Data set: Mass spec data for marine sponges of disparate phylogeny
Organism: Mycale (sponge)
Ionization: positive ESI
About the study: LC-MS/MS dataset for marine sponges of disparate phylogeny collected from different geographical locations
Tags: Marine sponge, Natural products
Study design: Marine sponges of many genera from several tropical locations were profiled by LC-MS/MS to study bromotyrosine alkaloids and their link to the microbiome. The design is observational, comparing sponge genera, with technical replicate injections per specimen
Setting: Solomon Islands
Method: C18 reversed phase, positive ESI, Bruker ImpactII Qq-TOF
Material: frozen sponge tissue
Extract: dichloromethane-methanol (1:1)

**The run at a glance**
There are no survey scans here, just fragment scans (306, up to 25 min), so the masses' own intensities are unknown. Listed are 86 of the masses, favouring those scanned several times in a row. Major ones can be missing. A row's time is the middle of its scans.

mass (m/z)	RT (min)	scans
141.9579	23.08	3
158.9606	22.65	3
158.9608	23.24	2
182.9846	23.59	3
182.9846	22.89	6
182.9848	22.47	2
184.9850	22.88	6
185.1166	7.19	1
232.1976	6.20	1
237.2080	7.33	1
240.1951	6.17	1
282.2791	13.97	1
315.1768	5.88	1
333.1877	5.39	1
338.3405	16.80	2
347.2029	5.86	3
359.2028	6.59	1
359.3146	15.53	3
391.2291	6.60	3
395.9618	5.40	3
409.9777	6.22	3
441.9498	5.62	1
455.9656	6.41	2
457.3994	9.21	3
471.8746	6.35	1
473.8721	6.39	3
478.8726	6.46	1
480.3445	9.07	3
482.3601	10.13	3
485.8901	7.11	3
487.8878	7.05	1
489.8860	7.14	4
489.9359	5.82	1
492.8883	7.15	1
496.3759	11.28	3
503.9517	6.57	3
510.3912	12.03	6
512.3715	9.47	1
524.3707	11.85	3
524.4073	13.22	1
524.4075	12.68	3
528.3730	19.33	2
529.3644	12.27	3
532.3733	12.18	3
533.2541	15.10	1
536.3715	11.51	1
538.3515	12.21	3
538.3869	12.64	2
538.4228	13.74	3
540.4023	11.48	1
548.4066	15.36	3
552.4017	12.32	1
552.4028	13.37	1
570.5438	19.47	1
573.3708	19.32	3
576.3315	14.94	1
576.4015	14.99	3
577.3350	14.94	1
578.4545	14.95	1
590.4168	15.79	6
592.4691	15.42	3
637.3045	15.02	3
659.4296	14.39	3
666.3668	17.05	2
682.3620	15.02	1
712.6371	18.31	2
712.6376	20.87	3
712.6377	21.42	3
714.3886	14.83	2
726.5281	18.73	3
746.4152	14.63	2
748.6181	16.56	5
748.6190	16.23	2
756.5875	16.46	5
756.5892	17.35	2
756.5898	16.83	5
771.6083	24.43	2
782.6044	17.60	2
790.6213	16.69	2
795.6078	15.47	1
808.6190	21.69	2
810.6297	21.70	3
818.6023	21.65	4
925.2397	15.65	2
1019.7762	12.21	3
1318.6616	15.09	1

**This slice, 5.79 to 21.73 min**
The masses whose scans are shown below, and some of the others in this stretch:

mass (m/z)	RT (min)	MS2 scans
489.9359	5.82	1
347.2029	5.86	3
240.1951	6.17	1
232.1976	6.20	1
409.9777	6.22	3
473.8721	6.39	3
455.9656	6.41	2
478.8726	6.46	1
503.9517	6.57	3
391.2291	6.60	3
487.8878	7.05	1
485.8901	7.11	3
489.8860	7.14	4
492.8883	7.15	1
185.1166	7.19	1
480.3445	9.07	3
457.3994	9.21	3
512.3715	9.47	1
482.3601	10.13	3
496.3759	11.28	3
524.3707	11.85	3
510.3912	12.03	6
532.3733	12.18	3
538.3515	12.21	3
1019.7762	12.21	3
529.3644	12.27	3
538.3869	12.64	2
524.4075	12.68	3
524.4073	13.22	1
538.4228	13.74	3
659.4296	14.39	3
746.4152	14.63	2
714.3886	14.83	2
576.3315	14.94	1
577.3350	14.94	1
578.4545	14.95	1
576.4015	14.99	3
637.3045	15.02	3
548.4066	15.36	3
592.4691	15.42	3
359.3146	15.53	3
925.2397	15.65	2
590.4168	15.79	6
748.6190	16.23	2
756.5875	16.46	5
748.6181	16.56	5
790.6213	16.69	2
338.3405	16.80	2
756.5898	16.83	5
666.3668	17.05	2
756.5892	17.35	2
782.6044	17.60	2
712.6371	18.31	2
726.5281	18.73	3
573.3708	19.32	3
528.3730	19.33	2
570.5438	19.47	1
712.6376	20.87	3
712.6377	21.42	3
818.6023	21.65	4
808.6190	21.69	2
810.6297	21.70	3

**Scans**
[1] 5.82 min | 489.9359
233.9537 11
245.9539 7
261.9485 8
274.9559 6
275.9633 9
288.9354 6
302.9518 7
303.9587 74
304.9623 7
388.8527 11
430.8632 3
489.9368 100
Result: Reads as inorganic or metal-containing ion.

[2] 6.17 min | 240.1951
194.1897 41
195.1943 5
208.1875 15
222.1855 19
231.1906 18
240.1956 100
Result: Best ion formula, uncertain: C14H26NO2+.
Peak assignments: 194.1897 = C13H24N+ (loss of CH2O2); 222.1855 = C14H24NO+ (loss of H2O); 240.1956 = C14H26NO2+ precursor

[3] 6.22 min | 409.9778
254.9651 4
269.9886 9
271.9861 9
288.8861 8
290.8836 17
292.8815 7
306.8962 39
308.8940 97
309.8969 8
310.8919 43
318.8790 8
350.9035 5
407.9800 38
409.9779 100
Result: Reads as inorganic or metal-containing ion.

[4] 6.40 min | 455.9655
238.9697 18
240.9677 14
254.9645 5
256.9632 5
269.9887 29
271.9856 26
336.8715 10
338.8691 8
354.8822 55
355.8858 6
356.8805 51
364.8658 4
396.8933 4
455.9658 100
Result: Reads as inorganic or metal-containing ion.

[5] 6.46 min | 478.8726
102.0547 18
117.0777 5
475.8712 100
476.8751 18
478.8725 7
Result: Reads as inorganic or metal-containing ion.

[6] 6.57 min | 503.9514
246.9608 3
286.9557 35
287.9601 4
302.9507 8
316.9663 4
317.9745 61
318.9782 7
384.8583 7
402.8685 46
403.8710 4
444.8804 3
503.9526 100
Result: Reads as inorganic or metal-containing ion.

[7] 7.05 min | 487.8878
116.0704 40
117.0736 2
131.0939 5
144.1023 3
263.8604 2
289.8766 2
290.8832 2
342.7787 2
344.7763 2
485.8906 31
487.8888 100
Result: Fragments with one fitting formula: 144.1023 C7H14NO2+, 116.0704 C5H10NO2+. No formula scored well. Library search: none.

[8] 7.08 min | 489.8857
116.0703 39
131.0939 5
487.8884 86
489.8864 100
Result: Reads as inorganic or metal-containing ion.

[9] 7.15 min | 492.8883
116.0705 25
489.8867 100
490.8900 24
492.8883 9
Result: Reads as inorganic or metal-containing ion.

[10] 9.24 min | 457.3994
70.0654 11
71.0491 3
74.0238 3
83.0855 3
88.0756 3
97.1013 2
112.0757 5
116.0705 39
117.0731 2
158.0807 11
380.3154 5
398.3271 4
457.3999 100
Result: Neutral losses: C3H9N to 398.3271. Ranked ion formulas (unconfirmed): C26H53N2O4+ 0.75. If right, neutral C26H52N2O4, [M+H]+. If C26H53N2O4+: peaks explained: 398.3271 C23H44NO4+, 380.3154 C23H42NO3+, 158.0807 C7H12NO3+, 116.0705 C5H10NO2+, 112.0757 C6H10NO+, 97.1013 C7H13+, 88.0756 C4H10NO+, 83.0855 C6H11+, 74.0238 C2H4NO2+, 71.0491 C4H7O+, 70.0654 C4H8N+. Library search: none.

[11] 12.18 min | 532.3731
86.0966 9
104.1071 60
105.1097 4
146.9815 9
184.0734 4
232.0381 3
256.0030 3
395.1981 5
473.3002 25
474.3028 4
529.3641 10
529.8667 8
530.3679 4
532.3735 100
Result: Likely the lipid LPC O-18:0 (C26H56NO6P, [M+Na]+).
Peak assignments: 86.0966 = C5H12N+; 104.1071 = C5H14NO+; 146.9815 = C2H5NaO4P+; 473.3002 = C23H47NaO6P+ (loss of C3H9N)

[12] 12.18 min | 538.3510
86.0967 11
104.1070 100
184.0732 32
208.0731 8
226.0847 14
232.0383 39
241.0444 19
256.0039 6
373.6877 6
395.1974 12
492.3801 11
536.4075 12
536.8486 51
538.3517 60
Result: Tentatively the lipid LPC 18:1;O (C26H52NO8P, [M+H]+).
Peak assignments: 86.0967 = C5H12N+; 104.1070 = C5H14NO+; 184.0732 = C5H15NO4P+; 208.0731 = C7H15NO4P+; 226.0847 = C7H17NO5P+; 538.3517 = C26H53NO8P+ precursor

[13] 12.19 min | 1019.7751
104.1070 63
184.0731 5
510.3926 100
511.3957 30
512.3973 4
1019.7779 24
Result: Appears at about the same time as scan 11, and the two masses fit one molecule, C26H56NO6P, as [M+Na]+ there and [2M+H]+ here. That would make the ion C52H113N2O12P2+.
Peak assignments: 104.1070 = C5H14NO+; 184.0731 = C5H15NO4P+; 1019.7779 = C52H113N2O12P2+ precursor

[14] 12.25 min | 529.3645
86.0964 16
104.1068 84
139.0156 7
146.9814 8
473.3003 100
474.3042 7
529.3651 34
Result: Fragments with one fitting formula: 104.1068 C5H14NO+, 86.0964 C5H12N+. Often a marker: 104.1068 (choline), 86.0964 (leucine or isoleucine immonium); isomers are possible. No formula scored well. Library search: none.

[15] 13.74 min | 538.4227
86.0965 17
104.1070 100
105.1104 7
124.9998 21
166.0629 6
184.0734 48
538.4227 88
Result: Likely formula C28H60NO6P ([M+H]+, ion C28H61NO6P+). Class: Glycerophospholipids.
Peak assignments: 86.0965 = C5H12N+; 104.1070 = C5H14NO+; 124.9998 = C2H6O4P+; 166.0629 = C5H13NO3P+; 184.0734 = C5H15NO4P+; 538.4227 = C28H61NO6P+ precursor

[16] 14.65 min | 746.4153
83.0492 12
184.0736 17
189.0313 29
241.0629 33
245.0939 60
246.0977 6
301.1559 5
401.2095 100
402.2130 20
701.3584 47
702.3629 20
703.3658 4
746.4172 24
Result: Neutral losses: C2H7N to 701.3584. Fragments with one fitting formula: 83.0492 C5H7O+. No formula scored well. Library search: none.

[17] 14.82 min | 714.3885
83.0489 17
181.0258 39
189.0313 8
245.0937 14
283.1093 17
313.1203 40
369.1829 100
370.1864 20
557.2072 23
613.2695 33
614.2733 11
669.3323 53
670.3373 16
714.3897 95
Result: Neutral losses: C2H7N to 669.3323. Fragments with one fitting formula: 83.0489 C5H7O+. No formula scored well. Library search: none.

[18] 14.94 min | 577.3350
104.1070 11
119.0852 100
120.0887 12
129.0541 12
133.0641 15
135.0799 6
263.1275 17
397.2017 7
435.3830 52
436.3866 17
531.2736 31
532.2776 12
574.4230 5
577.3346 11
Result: Fragments with one fitting formula: 119.0852 C9H11+, 104.1070 C5H14NO+. No formula scored well. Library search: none.

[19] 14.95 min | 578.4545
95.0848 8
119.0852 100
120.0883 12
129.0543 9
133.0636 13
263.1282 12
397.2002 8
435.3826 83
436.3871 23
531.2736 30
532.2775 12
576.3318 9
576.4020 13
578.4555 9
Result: Fragments with one fitting formula: 119.0852 C9H11+, 95.0848 C7H11+. No formula scored well. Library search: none.

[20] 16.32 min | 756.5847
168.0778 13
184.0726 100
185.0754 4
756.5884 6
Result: Best ion formula, uncertain: C43H83NO7P+.
Peak assignments: 168.0778 = C5H15NO3P+; 184.0726 = C5H15NO4P+; 756.5884 = C43H83NO7P+ precursor

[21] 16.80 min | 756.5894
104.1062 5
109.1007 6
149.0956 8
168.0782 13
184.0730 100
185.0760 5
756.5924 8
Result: The ion is C43H83NO7P+. Class: Glycerophospholipids. A better scan would help confirm this.
Peak assignments: 104.1062 = C5H14NO+; 109.1007 = C8H13+; 149.0956 = C10H13O+; 168.0782 = C5H15NO3P+; 184.0730 = C5H15NO4P+; 756.5924 = C43H83NO7P+ precursor

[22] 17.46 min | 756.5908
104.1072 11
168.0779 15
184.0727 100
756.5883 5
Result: Best ion formula, uncertain: C43H83NO7P+. A better scan would help confirm this.
Peak assignments: 104.1072 = C5H14NO+; 168.0779 = C5H15NO3P+; 184.0727 = C5H15NO4P+; 756.5883 = C43H83NO7P+ precursor

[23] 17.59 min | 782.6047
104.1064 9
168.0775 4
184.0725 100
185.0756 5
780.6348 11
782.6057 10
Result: Best ion formula, uncertain: C45H85NO7P+.
Peak assignments: 104.1064 = C5H14NO+; 168.0775 = C5H15NO3P+; 184.0725 = C5H15NO4P+; 782.6057 = C45H85NO7P+ precursor

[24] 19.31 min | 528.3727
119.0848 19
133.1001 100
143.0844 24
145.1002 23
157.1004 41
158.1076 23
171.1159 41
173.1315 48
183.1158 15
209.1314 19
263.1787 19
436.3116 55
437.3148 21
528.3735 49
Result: Fragments with one fitting formula: 157.1004 C12H13+, 119.0848 C9H11+. No formula scored well. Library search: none.

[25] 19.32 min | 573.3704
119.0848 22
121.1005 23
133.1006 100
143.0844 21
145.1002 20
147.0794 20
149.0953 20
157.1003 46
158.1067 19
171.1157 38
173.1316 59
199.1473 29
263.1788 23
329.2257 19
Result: Best ion formula, uncertain: C41H49O2+.
Peak assignments: 119.0848 = C9H11+; 121.1005 = C9H13+; 133.1006 = C10H13+; 145.1002 = C11H13+; 147.0794 = C10H11O+; 149.0953 = C10H13O+; 157.1003 = C12H13+; 173.1316 = C13H17+; 199.1473 = C15H19+; 263.1788 = C20H23+; 329.2257 = C25H29+

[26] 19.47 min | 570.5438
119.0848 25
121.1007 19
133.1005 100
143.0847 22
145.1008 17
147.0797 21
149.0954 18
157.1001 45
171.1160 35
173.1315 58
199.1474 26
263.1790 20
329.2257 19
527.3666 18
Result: Fragments with one fitting formula: 171.1160 C13H15+, 145.1008 C11H13+, 143.0847 C11H11+, 133.1005 C10H13+, 121.1007 C9H13+, 119.0848 C9H11+. No formula scored well. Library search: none.

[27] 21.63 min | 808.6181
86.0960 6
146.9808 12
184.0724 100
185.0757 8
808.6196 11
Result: Best ion formula, uncertain: C47H87NO7P+.
Peak assignments: 86.0960 = C5H12N+; 184.0724 = C5H15NO4P+; 808.6196 = C47H87NO7P+ precursor

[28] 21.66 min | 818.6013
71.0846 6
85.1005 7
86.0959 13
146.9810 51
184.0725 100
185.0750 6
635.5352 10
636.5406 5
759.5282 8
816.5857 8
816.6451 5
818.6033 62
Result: Likely formula C48H84NO7P ([M+H]+, ion C48H85NO7P+). Class: Glycerophospholipids. A better scan would help confirm this.
Peak assignments: 71.0846 = C5H11+; 85.1005 = C6H13+; 86.0959 = C5H12N+; 184.0725 = C5H15NO4P+; 635.5352 = C36H76O6P+; 818.6033 = C48H85NO7P+ precursor

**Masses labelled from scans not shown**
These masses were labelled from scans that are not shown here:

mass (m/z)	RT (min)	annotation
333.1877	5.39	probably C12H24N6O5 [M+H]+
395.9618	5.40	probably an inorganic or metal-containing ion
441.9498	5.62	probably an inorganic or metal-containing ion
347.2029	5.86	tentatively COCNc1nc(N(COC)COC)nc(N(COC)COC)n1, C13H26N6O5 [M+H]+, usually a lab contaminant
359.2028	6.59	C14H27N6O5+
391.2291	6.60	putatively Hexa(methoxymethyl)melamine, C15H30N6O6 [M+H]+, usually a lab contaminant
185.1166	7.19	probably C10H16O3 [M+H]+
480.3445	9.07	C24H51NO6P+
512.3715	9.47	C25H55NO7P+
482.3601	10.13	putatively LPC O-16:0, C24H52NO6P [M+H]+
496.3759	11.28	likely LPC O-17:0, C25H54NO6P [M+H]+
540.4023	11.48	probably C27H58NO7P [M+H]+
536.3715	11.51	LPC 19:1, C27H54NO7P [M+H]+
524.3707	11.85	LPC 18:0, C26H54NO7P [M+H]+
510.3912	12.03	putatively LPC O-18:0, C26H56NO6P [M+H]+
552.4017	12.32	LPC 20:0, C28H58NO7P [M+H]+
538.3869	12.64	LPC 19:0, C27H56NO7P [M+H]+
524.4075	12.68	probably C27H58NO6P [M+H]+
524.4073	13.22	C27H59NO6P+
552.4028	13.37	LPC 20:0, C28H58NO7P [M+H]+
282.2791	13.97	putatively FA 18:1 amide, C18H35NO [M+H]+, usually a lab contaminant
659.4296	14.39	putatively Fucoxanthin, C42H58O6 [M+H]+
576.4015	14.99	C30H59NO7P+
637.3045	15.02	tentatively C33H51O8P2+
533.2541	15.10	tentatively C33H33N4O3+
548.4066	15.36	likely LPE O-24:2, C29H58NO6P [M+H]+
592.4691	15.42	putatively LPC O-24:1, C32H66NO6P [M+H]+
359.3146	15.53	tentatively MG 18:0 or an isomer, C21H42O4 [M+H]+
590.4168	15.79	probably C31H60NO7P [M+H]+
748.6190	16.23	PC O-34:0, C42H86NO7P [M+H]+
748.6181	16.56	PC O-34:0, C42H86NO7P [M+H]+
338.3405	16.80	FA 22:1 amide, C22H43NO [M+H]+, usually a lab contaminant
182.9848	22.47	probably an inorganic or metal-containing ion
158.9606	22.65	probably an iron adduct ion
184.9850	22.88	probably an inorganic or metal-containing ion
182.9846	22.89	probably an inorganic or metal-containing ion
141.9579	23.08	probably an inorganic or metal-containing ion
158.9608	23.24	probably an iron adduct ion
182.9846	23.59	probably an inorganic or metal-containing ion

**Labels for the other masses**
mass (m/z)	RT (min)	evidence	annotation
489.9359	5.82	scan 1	probably an inorganic or metal-containing ion
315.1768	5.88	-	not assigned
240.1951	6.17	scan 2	tentatively C14H26NO2+
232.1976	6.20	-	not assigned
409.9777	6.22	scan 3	probably an inorganic or metal-containing ion
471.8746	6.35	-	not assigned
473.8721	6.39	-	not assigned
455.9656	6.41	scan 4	probably an inorganic or metal-containing ion
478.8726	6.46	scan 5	probably an inorganic or metal-containing ion
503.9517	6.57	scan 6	probably an inorganic or metal-containing ion
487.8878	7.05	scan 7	not assigned
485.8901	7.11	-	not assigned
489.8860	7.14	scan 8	probably an inorganic or metal-containing ion
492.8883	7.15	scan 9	probably an inorganic or metal-containing ion
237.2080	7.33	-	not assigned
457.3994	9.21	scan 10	not assigned
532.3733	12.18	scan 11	likely LPC O-18:0, C26H56NO6P [M+Na]+
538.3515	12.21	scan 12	tentatively LPC 18:1;O, C26H52NO8P [M+H]+
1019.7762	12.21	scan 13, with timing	probably [2M+H]+ of the molecule that gives 532.3733 (likely LPC O-18:0)
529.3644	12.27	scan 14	not assigned
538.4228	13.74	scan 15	probably C28H60NO6P [M+H]+
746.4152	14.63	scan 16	not assigned
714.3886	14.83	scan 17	not assigned
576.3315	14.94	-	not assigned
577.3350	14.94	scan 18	not assigned
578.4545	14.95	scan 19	not assigned
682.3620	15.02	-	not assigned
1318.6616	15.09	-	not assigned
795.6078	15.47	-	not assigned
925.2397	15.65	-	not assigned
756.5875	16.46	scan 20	tentatively C43H83NO7P+
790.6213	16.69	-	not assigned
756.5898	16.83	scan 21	probably C43H83NO7P+
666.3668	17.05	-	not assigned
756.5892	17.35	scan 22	tentatively C43H83NO7P+
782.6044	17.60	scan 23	tentatively C45H85NO7P+
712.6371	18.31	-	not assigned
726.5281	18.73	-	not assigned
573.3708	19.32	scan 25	tentatively C41H49O2+
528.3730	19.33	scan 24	not assigned
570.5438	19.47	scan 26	not assigned
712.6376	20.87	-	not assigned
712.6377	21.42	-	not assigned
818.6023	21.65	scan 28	probably C48H84NO7P [M+H]+
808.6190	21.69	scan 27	tentatively C47H87NO7P+
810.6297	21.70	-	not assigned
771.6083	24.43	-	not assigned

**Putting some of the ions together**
- At 12.18 min, 2 masses probably come from one molecule, likely LPC O-18:0 (C26H56NO6P): 532.3733 [M+Na]+ and 1019.7762 [2M+H]+.